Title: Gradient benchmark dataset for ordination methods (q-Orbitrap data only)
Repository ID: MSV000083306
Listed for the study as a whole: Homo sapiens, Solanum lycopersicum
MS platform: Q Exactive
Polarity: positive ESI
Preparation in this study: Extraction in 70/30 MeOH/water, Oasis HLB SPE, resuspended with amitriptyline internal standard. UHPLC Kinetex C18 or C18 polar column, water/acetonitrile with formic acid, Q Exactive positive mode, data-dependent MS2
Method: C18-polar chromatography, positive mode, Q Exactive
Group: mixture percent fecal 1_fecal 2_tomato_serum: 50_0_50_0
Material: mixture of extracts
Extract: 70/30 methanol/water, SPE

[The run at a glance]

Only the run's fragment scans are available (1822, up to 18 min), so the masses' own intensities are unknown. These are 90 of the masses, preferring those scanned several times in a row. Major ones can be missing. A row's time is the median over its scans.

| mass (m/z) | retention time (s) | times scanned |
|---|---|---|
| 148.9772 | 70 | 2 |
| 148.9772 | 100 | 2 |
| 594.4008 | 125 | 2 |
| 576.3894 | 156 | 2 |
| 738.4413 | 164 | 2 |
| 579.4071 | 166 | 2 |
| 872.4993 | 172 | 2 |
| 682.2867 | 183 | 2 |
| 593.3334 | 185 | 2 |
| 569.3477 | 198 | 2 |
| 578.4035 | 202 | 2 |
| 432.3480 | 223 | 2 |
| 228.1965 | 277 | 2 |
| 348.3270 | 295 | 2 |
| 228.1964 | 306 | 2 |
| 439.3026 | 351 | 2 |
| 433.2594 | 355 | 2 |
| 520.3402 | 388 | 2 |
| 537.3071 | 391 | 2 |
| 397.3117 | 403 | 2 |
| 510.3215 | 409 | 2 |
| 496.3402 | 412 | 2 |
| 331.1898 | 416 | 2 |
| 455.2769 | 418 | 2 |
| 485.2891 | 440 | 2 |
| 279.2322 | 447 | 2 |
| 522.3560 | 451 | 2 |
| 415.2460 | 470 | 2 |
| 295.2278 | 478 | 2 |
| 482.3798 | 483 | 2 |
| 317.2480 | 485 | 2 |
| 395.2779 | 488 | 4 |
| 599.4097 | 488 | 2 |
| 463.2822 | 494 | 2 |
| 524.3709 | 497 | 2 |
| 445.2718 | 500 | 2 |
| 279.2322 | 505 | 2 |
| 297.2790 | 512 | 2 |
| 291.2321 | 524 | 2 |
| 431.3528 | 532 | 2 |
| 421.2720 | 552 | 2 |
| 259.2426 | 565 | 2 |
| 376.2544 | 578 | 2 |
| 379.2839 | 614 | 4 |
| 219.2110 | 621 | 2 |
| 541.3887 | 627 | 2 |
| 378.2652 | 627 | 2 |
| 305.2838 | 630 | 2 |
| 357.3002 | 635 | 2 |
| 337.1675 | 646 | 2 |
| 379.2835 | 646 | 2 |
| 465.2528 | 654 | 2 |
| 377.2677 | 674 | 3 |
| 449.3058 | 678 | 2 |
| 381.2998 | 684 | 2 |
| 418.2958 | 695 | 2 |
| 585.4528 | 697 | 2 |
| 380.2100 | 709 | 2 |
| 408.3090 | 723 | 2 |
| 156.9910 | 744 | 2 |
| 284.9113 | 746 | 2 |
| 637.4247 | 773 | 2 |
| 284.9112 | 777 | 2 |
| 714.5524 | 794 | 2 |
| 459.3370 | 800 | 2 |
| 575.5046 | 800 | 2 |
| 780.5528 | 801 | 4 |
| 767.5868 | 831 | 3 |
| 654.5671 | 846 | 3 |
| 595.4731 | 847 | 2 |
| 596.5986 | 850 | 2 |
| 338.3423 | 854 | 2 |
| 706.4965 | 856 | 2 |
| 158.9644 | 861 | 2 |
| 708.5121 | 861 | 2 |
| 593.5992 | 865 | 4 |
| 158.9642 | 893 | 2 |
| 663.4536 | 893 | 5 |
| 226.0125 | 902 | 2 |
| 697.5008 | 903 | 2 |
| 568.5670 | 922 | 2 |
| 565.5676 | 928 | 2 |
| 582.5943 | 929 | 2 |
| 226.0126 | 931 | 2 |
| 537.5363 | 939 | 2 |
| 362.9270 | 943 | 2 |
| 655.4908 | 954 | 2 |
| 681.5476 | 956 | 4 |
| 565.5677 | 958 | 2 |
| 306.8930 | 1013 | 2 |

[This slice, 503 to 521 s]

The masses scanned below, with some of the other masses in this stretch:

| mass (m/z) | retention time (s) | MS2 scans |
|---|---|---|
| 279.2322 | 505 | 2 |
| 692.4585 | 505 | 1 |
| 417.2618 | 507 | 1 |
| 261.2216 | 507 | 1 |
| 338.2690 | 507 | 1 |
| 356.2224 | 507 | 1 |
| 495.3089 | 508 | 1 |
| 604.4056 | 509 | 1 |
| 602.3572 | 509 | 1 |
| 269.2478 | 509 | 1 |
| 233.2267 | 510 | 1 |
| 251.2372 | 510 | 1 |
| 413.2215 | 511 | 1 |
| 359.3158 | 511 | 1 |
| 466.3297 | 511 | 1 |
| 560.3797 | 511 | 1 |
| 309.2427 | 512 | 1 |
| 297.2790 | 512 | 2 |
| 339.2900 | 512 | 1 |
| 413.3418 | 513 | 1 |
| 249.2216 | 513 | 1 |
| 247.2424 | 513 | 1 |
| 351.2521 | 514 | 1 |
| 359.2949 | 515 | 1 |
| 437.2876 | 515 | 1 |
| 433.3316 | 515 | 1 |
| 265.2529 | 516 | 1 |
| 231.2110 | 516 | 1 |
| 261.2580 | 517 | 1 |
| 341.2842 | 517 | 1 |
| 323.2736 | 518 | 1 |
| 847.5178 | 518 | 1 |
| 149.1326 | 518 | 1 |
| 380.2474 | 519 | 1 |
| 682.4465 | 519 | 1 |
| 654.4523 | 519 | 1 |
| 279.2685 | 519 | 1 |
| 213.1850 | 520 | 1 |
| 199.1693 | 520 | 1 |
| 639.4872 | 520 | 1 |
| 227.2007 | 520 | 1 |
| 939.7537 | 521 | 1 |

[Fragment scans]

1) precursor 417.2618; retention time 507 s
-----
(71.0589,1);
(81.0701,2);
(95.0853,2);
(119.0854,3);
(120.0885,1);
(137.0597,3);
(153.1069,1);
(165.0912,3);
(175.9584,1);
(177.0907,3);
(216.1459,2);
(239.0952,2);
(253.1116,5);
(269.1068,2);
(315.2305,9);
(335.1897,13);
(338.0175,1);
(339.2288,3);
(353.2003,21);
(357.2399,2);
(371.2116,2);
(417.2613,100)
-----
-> Low-mass fragments fit 165.0912 C10H13O2+, 119.0854 C9H11+, 95.0853 C7H11+, 81.0701 C6H9+. Formula: undetermined. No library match.

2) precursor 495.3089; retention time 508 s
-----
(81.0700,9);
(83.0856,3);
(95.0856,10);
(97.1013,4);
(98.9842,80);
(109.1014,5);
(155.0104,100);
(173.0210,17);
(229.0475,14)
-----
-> Ion C24H48O8P+, likely [M+H]+ of C24H47O8P; structure open. Estimated probability 0.99. Class: Glycerophospholipids.
Peak assignments:
  229.0475: C6H14O7P+
  173.0210: C3H10O6P+
  155.0104: C3H8O5P+
  109.1014: C8H13+
  98.9842: H4O4P+
  95.0856: C7H11+
  81.0700: C6H9+

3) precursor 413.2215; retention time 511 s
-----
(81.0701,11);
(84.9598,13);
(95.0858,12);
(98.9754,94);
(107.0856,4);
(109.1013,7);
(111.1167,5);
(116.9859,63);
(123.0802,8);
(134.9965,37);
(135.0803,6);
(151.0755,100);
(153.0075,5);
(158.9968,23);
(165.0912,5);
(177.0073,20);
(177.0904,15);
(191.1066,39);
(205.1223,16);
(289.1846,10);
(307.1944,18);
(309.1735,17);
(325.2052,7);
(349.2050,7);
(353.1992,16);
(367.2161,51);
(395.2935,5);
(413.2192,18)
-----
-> Precursor loses CH2O2 to 367.2161, C2H4O2 to 353.1992. Low-mass fragments fit 151.0755 C9H11O2+, 135.0803 C9H11O+, 123.0802 C8H11O+, 109.1013 C8H13+, 95.0858 C7H11+, 81.0701 C6H9+. Formula: undetermined. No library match.

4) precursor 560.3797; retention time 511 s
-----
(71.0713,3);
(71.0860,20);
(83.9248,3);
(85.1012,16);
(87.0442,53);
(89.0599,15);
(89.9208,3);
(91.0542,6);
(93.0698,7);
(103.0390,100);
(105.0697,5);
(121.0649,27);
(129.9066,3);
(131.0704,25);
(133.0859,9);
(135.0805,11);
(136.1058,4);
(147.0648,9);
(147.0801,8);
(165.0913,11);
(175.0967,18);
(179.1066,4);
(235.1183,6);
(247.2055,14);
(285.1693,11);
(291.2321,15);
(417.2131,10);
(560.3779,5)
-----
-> Tentatively CCCCCCCCCc1ccc(OCCOCCOCCOCCOCCOCCOCC(=O)O)cc1 or a related isomer (C29H50O9, [M+NH4]+). Estimated probability 0.52.
Peak assignments:
  560.3779: C29H54NO9+ (precursor)
  417.2131: C20H33O9+ (loss of C9H21N)
  291.2321: C19H31O2+
  285.1693: C15H25O5+
  247.2055: C17H27O+
  235.1183: C10H19O6+
  175.0967: C8H15O4+
  165.0913: C10H13O2+
  147.0801: C10H11O+
  147.0648: C6H11O4+
  135.0805: C9H11O+
  133.0859: C6H13O3+
  131.0704: C6H11O3+
  121.0649: C8H9O+
  105.0697: C8H9+
  103.0390: C4H7O3+
  93.0698: C7H9+
  91.0542: C7H7+
  89.0599: C4H9O2+
  87.0442: C4H7O2+
  85.1012: C6H13+
  71.0860: C5H11+
Chance of each structure for C29H50O9 [M+NH4]+:
  CCCCCCCCCc1ccc(OCCOCCOCCOCCOCCOCCOCC(=O)O)cc1 0.19
  CCC(C)CCC(CC)c1ccc(OCCOCCOCCOCCOCCOCCOCC(=O)O)cc1 0.08
  something else 0.73

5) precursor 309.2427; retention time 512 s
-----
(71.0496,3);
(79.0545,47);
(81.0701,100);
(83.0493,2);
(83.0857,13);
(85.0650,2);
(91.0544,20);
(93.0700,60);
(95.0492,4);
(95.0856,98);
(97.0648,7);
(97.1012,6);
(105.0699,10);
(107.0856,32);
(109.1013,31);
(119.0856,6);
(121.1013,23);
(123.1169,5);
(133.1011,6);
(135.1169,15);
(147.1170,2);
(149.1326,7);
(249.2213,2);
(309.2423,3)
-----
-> Ion formula C19H33O3+; adduct and structure open. Estimated probability 1.00.
Peak assignments:
  309.2423: C19H33O3+ (precursor)
  149.1326: C11H17+ (loss of C8H16O3)
  135.1169: C10H15+ (loss of C9H18O3)
  133.1011: C10H13+ (loss of C9H20O3)
  123.1169: C9H15+ (loss of C10H18O3)
  119.0856: C9H11+ (loss of C10H22O3)
  109.1013: C8H13+
  107.0856: C8H11+
  105.0699: C8H9+
  97.1012: C7H13+
  97.0648: C6H9O+
  95.0856: C7H11+
  93.0700: C7H9+
  91.0544: C7H7+
  83.0857: C6H11+
  81.0701: C6H9+
  79.0545: C6H7+

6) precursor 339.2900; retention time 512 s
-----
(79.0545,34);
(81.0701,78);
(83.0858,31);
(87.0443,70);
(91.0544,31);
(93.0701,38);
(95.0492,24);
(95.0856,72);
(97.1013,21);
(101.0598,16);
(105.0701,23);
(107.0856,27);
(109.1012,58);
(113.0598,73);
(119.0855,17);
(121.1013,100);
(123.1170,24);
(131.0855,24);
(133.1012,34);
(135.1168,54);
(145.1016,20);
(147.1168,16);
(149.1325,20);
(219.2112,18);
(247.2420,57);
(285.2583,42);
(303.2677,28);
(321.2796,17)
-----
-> Level 3: related to MG 18:3, with +H2 -O (-13.9793 Da). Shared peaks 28, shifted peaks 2. Formula C21H38O3, [M+H]+. Treat the relationship as a lead only.
Peak assignments:
  247.2420: C18H31+ (loss of C3H8O3)
  149.1325: C11H17+ (loss of C10H22O3)
  147.1168: C11H15+
  145.1016: C11H13+
  135.1168: C10H15+
  133.1012: C10H13+
  131.0855: C10H11+
  123.1170: C9H15+
  119.0855: C9H11+
  109.1012: C8H13+
  107.0856: C8H11+
  105.0701: C8H9+
  97.1013: C7H13+
  95.0856: C7H11+
  93.0701: C7H9+
  91.0544: C7H7+
  83.0858: C6H11+
  81.0701: C6H9+
  79.0545: C6H7+

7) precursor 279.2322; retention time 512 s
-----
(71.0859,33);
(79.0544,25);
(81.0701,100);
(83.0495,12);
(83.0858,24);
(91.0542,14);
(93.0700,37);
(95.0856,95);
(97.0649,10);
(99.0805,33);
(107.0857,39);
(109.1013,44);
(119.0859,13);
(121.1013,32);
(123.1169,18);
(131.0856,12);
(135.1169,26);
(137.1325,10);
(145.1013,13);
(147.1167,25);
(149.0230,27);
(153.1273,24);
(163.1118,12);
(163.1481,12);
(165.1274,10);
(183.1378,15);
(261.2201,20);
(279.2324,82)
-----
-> Ion formula C18H31O2+; adduct and structure open. Estimated probability 1.00. Class: Fatty Acyls.
Peak assignments:
  279.2324: C18H31O2+ (precursor)
  183.1378: C11H19O2+ (loss of C7H12)
  165.1274: C11H17O+ (loss of C7H14O)
  163.1481: C12H19+ (loss of C6H12O2)
  163.1118: C11H15O+ (loss of C7H16O)
  153.1273: C10H17O+ (loss of C8H14O)
  147.1167: C11H15+ (loss of C7H16O2)
  145.1013: C11H13+
  137.1325: C10H17+ (loss of C8H14O2)
  135.1169: C10H15+ (loss of C8H16O2)
  131.0856: C10H11+
  123.1169: C9H15+ (loss of C9H16O2)
  119.0859: C9H11+ (loss of C9H20O2)
  109.1013: C8H13+ (loss of C10H18O2)
  107.0857: C8H11+ (loss of C10H20O2)
  99.0805: C6H11O+ (loss of C12H20O)
  97.0649: C6H9O+ (loss of C12H22O)
  95.0856: C7H11+ (loss of C11H20O2)
  93.0700: C7H9+ (loss of C11H22O2)
  91.0542: C7H7+ (loss of C11H24O2)
  83.0858: C6H11+ (loss of C12H20O2)
  83.0495: C5H7O+ (loss of C13H24O)
  81.0701: C6H9+ (loss of C12H22O2)
  79.0544: C6H7+
  71.0859: C5H11+

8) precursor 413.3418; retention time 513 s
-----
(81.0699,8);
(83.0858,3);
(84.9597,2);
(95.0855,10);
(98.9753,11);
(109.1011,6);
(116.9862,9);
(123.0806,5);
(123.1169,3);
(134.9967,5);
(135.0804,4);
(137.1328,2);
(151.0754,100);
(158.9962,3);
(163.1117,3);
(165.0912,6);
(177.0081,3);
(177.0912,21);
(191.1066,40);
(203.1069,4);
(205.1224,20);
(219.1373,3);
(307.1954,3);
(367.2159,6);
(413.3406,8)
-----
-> Tentatively CC(C)=CCCC(C)CCCC(C)=CCCC1(C)CCc2cc(O)c(C)c(C)c2O1 or a related isomer (C28H44O2, [M+H]+). Estimated probability 0.52. Class: Prenol lipids.
Peak assignments:
  413.3406: C28H45O2+ (precursor)
  205.1224: C13H17O2+
  191.1066: C12H15O2+
  177.0912: C11H13O2+
  165.0912: C10H13O2+
  151.0754: C9H11O2+
  135.0804: C9H11O+
  123.0806: C8H11O+
  109.1011: C8H13+
  95.0855: C7H11+
  81.0699: C6H9+
Chance of each structure for C28H44O2 [M+H]+:
  CC(C)=CCCC(C)CCCC(C)=CCCC1(C)CCc2cc(O)c(C)c(C)c2O1 0.20
  CC(=CCCC1(C)CCc2c(C)c(O)cc(C)c2O1)CCC=C(C)CCCC(C)C 0.20
  C=CC(C(C)CCC=C(C)CCCC(C)C)C1(C)CCc2c(C)c(O)cc(C)c2O1 0.03
  something else 0.57

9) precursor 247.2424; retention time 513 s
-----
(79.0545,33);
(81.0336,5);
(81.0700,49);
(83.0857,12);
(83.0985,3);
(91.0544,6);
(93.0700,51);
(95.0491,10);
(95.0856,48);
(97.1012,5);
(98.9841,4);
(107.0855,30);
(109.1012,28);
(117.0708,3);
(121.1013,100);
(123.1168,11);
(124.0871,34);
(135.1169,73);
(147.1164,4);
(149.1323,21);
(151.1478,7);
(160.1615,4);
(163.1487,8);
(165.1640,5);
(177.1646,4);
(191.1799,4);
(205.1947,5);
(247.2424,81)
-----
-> Ion formula C18H31+; adduct and structure open. Estimated probability 1.00.
Peak assignments:
  247.2424: C18H31+ (precursor)
  205.1947: C15H25+ (loss of C3H6)
  177.1646: C13H21+ (loss of C5H10)
  165.1640: C12H21+ (loss of C6H10)
  163.1487: C12H19+ (loss of C6H12)
  151.1478: C11H19+ (loss of C7H12)
  149.1323: C11H17+ (loss of C7H14)
  135.1169: C10H15+ (loss of C8H16)
  123.1168: C9H15+ (loss of C9H16)
  109.1012: C8H13+ (loss of C10H18)
  107.0855: C8H11+ (loss of C10H20)
  97.1012: C7H13+ (loss of C11H18)
  95.0856: C7H11+ (loss of C11H20)
  93.0700: C7H9+ (loss of C11H22)
  91.0544: C7H7+ (loss of C11H24)
  83.0857: C6H11+ (loss of C12H20)
  81.0700: C6H9+ (loss of C12H22)
  79.0545: C6H7+ (loss of C12H24)

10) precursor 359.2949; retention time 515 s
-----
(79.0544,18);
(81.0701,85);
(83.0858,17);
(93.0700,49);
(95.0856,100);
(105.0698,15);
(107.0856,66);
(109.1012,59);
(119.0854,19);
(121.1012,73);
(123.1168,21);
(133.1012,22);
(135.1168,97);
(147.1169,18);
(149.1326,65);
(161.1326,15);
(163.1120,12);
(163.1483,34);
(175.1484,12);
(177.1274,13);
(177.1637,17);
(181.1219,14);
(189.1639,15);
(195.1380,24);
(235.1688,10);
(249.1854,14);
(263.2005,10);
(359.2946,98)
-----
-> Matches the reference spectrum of Lithocholic acid. Formula C24H40O3, ion [M+H-H2O]+, structure C12CCC(C(C)CCC(=O)O)C1(C)CCC1C2CCC2CC(O)CCC21C. (Steroids and steroid derivatives).
Peak assignments:
  359.2946: C24H39O2+ (precursor)
  263.2005: C17H27O2+ (loss of C7H12)
  249.1854: C16H25O2+ (loss of C8H14)
  235.1688: C15H23O2+ (loss of C9H16)
  195.1380: C12H19O2+ (loss of C12H20)
  189.1639: C14H21+ (loss of C10H18O2)
  181.1219: C11H17O2+ (loss of C13H22)
  177.1637: C13H21+ (loss of C11H18O2)
  177.1274: C12H17O+ (loss of C12H22O)
  175.1484: C13H19+ (loss of C11H20O2)
  163.1483: C12H19+ (loss of C12H20O2)
  163.1120: C11H15O+ (loss of C13H24O)
  161.1326: C12H17+ (loss of C12H22O2)
  149.1326: C11H17+
  147.1169: C11H15+
  135.1168: C10H15+
  133.1012: C10H13+
  123.1168: C9H15+
  119.0854: C9H11+
  109.1012: C8H13+
  107.0856: C8H11+
  105.0698: C8H9+
  95.0856: C7H11+
  93.0700: C7H9+
  83.0858: C6H11+
  81.0701: C6H9+
  79.0544: C6H7+

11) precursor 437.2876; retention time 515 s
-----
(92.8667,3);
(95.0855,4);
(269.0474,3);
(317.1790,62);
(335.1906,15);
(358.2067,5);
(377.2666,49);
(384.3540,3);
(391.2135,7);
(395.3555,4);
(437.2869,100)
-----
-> Precursor loses C2H4O2 to 377.2666. Low-mass fragments fit 95.0855 C7H11+. Formula: undetermined. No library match.

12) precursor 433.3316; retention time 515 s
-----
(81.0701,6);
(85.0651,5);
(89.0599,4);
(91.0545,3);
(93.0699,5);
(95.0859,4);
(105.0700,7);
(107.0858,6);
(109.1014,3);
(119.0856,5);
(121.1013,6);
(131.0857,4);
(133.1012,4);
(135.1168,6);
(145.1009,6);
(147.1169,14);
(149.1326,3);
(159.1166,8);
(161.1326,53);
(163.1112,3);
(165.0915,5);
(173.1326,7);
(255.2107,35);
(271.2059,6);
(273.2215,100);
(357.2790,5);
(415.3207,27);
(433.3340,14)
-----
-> Ion formula C27H45O4+; adduct and structure open. Estimated probability 1.00.
Peak assignments:
  433.3340: C27H45O4+ (precursor)
  415.3207: C27H43O3+ (loss of H2O)
  357.2790: C24H37O2+ (loss of C3H8O2)
  273.2215: C19H29O+ (loss of C8H16O3)
  271.2059: C19H27O+ (loss of C8H18O3)
  255.2107: C19H27+ (loss of C8H18O4)
  173.1326: C13H17+
  165.0915: C10H13O2+
  161.1326: C12H17+
  159.1166: C12H15+
  147.1169: C11H15+
  145.1009: C11H13+
  135.1168: C10H15+
  131.0857: C10H11+
  119.0856: C9H11+
  107.0858: C8H11+
  105.0700: C8H9+
  95.0859: C7H11+
  93.0699: C7H9+
  85.0651: C5H9O+
  81.0701: C6H9+

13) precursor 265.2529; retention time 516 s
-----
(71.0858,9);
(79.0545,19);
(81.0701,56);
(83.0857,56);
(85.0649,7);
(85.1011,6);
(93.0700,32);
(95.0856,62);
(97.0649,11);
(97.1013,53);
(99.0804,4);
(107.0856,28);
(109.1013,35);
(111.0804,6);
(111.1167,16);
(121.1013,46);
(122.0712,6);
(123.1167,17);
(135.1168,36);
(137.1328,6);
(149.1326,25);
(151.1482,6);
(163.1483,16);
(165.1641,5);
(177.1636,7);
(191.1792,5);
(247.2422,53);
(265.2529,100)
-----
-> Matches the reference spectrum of FA 18:1: C18H34O2, ion [M+H-H2O]+. Class: fatty acid.
Peak assignments:
  265.2529: C18H33O+ (precursor)
  247.2422: C18H31+ (loss of H2O)
  191.1792: C14H23+ (loss of C4H10O)
  177.1636: C13H21+ (loss of C5H12O)
  165.1641: C12H21+ (loss of C6H12O)
  163.1483: C12H19+ (loss of C6H14O)
  151.1482: C11H19+ (loss of C7H14O)
  149.1326: C11H17+ (loss of C7H16O)
  137.1328: C10H17+ (loss of C8H16O)
  135.1168: C10H15+ (loss of C8H18O)
  123.1167: C9H15+ (loss of C9H18O)
  111.1167: C8H15+ (loss of C10H18O)
  111.0804: C7H11O+ (loss of C11H22)
  109.1013: C8H13+ (loss of C10H20O)
  107.0856: C8H11+ (loss of C10H22O)
  99.0804: C6H11O+ (loss of C12H22)
  97.1013: C7H13+ (loss of C11H20O)
  97.0649: C6H9O+ (loss of C12H24)
  95.0856: C7H11+ (loss of C11H22O)
  93.0700: C7H9+ (loss of C11H24O)
  85.1011: C6H13+ (loss of C12H20O)
  85.0649: C5H9O+ (loss of C13H24)
  83.0857: C6H11+ (loss of C12H22O)
  81.0701: C6H9+ (loss of C12H24O)
  79.0545: C6H7+ (loss of C12H26O)
  71.0858: C5H11+ (loss of C13H22O)

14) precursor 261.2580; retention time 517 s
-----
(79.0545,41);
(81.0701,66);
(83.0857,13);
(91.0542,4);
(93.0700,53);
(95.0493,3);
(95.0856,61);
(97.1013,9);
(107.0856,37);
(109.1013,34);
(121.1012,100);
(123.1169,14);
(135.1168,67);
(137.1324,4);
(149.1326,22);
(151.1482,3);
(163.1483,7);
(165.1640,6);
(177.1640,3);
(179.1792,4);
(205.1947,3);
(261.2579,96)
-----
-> Ion formula C19H33+; adduct and structure open. Estimated probability 1.00.
Peak assignments:
  261.2579: C19H33+ (precursor)
  165.1640: C12H21+ (loss of C7H12)
  163.1483: C12H19+ (loss of C7H14)
  149.1326: C11H17+ (loss of C8H16)
  135.1168: C10H15+ (loss of C9H18)
  123.1169: C9H15+ (loss of C10H18)
  109.1013: C8H13+ (loss of C11H20)
  107.0856: C8H11+ (loss of C11H22)
  97.1013: C7H13+ (loss of C12H20)
  95.0856: C7H11+ (loss of C12H22)
  93.0700: C7H9+ (loss of C12H24)
  91.0542: C7H7+ (loss of C12H26)
  83.0857: C6H11+ (loss of C13H22)
  81.0701: C6H9+ (loss of C13H24)
  79.0545: C6H7+ (loss of C13H26)

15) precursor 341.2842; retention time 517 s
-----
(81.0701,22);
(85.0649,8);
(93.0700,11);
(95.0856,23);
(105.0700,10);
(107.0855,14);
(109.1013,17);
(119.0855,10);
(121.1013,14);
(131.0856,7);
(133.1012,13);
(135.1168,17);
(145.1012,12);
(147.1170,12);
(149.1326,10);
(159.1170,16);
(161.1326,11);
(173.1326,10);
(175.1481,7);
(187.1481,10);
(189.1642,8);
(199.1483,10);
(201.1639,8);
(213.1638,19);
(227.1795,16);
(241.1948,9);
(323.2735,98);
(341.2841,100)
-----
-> Elutes with scan 10, and the two masses fit one molecule, C24H40O3, as [M+H-H2O]+ there and [M+H-2H2O]+ here. So this ion is probably C24H37O+.
Peak assignments:
  341.2841: C24H37O+ (precursor)
  323.2735: C24H35+ (loss of H2O)
  241.1948: C18H25+ (loss of C6H12O)
  227.1795: C17H23+ (loss of C7H14O)
  213.1638: C16H21+ (loss of C8H16O)
  201.1639: C15H21+ (loss of C9H16O)
  199.1483: C15H19+ (loss of C9H18O)
  189.1642: C14H21+ (loss of C10H16O)
  187.1481: C14H19+ (loss of C10H18O)
  175.1481: C13H19+ (loss of C11H18O)
  173.1326: C13H17+ (loss of C11H20O)
  161.1326: C12H17+ (loss of C12H20O)
  159.1170: C12H15+ (loss of C12H22O)
  149.1326: C11H17+ (loss of C13H20O)
  147.1170: C11H15+ (loss of C13H22O)
  145.1012: C11H13+ (loss of C13H24O)
  135.1168: C10H15+
  133.1012: C10H13+
  131.0856: C10H11+
  119.0855: C9H11+
  109.1013: C8H13+
  107.0855: C8H11+
  105.0700: C8H9+
  95.0856: C7H11+
  93.0700: C7H9+
  85.0649: C5H9O+
  81.0701: C6H9+
Chance of each structure:
  CC(CCC=O)C1CCC2C3CCC4CC(O)CCC4(C)C3=CCC12C as [M+H-H2O]+ 0.04
  CC(=O)CCCC1CCC2C3CC=C4CC(O)CCC4(C)C3CCC12C as [M+H-H2O]+ 0.03
  Lithocholic acid, CC(CCC(=O)O)C1CCC2C3CCC4CC(O)CCC4(C)C3CCC12C as [M+H-2H2O]+ 0.03
  something else 0.90

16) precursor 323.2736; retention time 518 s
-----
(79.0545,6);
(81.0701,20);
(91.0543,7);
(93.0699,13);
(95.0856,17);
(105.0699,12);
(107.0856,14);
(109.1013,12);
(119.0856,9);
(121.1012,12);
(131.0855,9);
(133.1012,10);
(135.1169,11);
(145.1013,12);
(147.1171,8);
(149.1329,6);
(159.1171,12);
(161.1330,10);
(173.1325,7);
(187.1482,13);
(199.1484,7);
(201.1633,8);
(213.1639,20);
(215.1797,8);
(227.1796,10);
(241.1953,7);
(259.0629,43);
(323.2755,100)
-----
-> Ion formula C24H35+; adduct and structure open. Estimated probability 0.94.
Peak assignments:
  323.2755: C24H35+ (precursor)
  241.1953: C18H25+ (loss of C6H10)
  227.1796: C17H23+ (loss of C7H12)
  215.1797: C16H23+ (loss of C8H12)
  213.1639: C16H21+ (loss of C8H14)
  201.1633: C15H21+ (loss of C9H14)
  199.1484: C15H19+ (loss of C9H16)
  187.1482: C14H19+ (loss of C10H16)
  173.1325: C13H17+ (loss of C11H18)
  161.1330: C12H17+ (loss of C12H18)
  159.1171: C12H15+ (loss of C12H20)
  149.1329: C11H17+ (loss of C13H18)
  147.1171: C11H15+ (loss of C13H20)
  145.1013: C11H13+ (loss of C13H22)
  135.1169: C10H15+ (loss of C14H20)
  133.1012: C10H13+ (loss of C14H22)
  131.0855: C10H11+ (loss of C14H24)
  119.0856: C9H11+
  109.1013: C8H13+
  107.0856: C8H11+
  105.0699: C8H9+
  95.0856: C7H11+
  93.0699: C7H9+
  91.0543: C7H7+
  81.0701: C6H9+
  79.0545: C6H7+

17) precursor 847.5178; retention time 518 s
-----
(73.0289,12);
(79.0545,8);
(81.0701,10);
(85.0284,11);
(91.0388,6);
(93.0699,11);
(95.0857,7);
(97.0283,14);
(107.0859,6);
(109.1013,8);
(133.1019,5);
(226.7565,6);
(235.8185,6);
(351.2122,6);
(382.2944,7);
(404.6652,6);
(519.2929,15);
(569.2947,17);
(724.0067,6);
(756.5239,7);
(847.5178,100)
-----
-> Ion C45H76NaO13+, likely [M+Na]+ of C45H76O13; structure open. A better scan would help confirm this. Estimated probability 0.72.
Peak assignments:
  847.5178: C45H76NaO13+ (precursor)
  519.2929: C27H44NaO8+
  351.2122: C27H27+
  133.1019: C10H13+
  109.1013: C8H13+
  107.0859: C8H11+
  97.0283: C5H5O2+
  95.0857: C7H11+
  93.0699: C7H9+
  91.0388: C3H7O3+
  85.0284: C4H5O2+
  81.0701: C6H9+
  79.0545: C6H7+
  73.0289: C3H5O2+

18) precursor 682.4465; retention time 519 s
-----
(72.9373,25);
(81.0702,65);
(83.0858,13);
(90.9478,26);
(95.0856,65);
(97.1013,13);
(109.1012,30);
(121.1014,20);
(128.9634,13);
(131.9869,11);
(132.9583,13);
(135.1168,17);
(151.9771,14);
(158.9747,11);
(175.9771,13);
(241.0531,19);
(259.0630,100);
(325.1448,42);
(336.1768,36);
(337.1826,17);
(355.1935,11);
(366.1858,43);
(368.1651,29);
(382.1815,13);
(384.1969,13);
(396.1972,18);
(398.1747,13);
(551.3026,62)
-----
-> Low-mass fragments fit 135.1168 C10H15+, 109.1012 C8H13+, 97.1013 C7H13+, 95.0856 C7H11+, 83.0858 C6H11+, 81.0702 C6H9+. Formula candidates: C44H60NO5+ 0.10. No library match.

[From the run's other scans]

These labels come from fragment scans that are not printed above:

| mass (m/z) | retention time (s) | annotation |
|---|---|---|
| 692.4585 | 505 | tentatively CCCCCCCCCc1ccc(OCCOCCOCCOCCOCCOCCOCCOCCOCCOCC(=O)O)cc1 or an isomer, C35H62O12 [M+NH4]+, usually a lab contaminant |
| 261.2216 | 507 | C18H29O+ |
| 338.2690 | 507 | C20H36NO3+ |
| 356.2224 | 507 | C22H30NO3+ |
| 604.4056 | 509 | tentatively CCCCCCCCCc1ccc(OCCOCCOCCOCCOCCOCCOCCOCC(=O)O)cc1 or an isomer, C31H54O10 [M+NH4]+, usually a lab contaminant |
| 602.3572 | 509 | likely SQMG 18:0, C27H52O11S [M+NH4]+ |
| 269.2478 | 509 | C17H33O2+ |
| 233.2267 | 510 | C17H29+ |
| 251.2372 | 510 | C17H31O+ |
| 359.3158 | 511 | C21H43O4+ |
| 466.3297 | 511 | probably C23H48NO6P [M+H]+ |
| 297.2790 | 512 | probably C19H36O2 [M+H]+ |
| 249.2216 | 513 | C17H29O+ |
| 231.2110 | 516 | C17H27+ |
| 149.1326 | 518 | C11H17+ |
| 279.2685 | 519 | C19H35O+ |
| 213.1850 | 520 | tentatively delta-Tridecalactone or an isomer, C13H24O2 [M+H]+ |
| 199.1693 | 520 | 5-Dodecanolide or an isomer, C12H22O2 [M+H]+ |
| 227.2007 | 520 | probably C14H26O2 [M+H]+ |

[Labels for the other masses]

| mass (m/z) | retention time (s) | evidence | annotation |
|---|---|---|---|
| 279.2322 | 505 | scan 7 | C18H31O2+ |
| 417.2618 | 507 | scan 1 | unknown |
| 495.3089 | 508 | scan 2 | probably C24H47O8P [M+H]+ |
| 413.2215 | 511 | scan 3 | unknown |
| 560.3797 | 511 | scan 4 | tentatively CCCCCCCCCc1ccc(OCCOCCOCCOCCOCCOCCOCC(=O)O)cc1 or an isomer, C29H50O9 [M+NH4]+, usually a lab contaminant |
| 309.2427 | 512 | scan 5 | C19H33O3+ |
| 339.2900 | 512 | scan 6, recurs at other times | probably C21H38O3 [M+H]+ (perhaps background, or a peak's tail) |
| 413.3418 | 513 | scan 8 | tentatively CC(C)=CCCC(C)CCCC(C)=CCCC1(C)CCc2cc(O)c(C)c(C)c2O1 or an isomer, C28H44O2 [M+H]+ |
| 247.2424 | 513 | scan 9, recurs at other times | C18H31+ (perhaps background, or a peak's tail) |
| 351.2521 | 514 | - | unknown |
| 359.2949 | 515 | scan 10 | putatively Lithocholic acid, C24H40O3 [M+H-H2O]+ |
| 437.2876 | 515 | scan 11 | unknown |
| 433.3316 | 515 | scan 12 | C27H45O4+ |
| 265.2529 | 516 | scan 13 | putatively FA 18:1, C18H34O2 [M+H-H2O]+ |
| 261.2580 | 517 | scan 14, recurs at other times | C19H33+ (perhaps background, or a peak's tail) |
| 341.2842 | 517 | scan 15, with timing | probably [M+H-2H2O]+ of the molecule that gives 359.2949 (putatively Lithocholic acid) |
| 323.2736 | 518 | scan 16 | C24H35+ |
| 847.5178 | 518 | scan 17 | probably C45H76O13 [M+Na]+ |
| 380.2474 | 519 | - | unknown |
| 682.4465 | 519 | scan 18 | unknown |
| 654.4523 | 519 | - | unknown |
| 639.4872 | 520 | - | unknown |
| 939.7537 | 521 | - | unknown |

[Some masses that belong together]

- At 515 s, 2 masses probably come from one molecule, putatively Lithocholic acid (C24H40O3): 359.2949 [M+H-H2O]+ and 341.2842 [M+H-2H2O]+.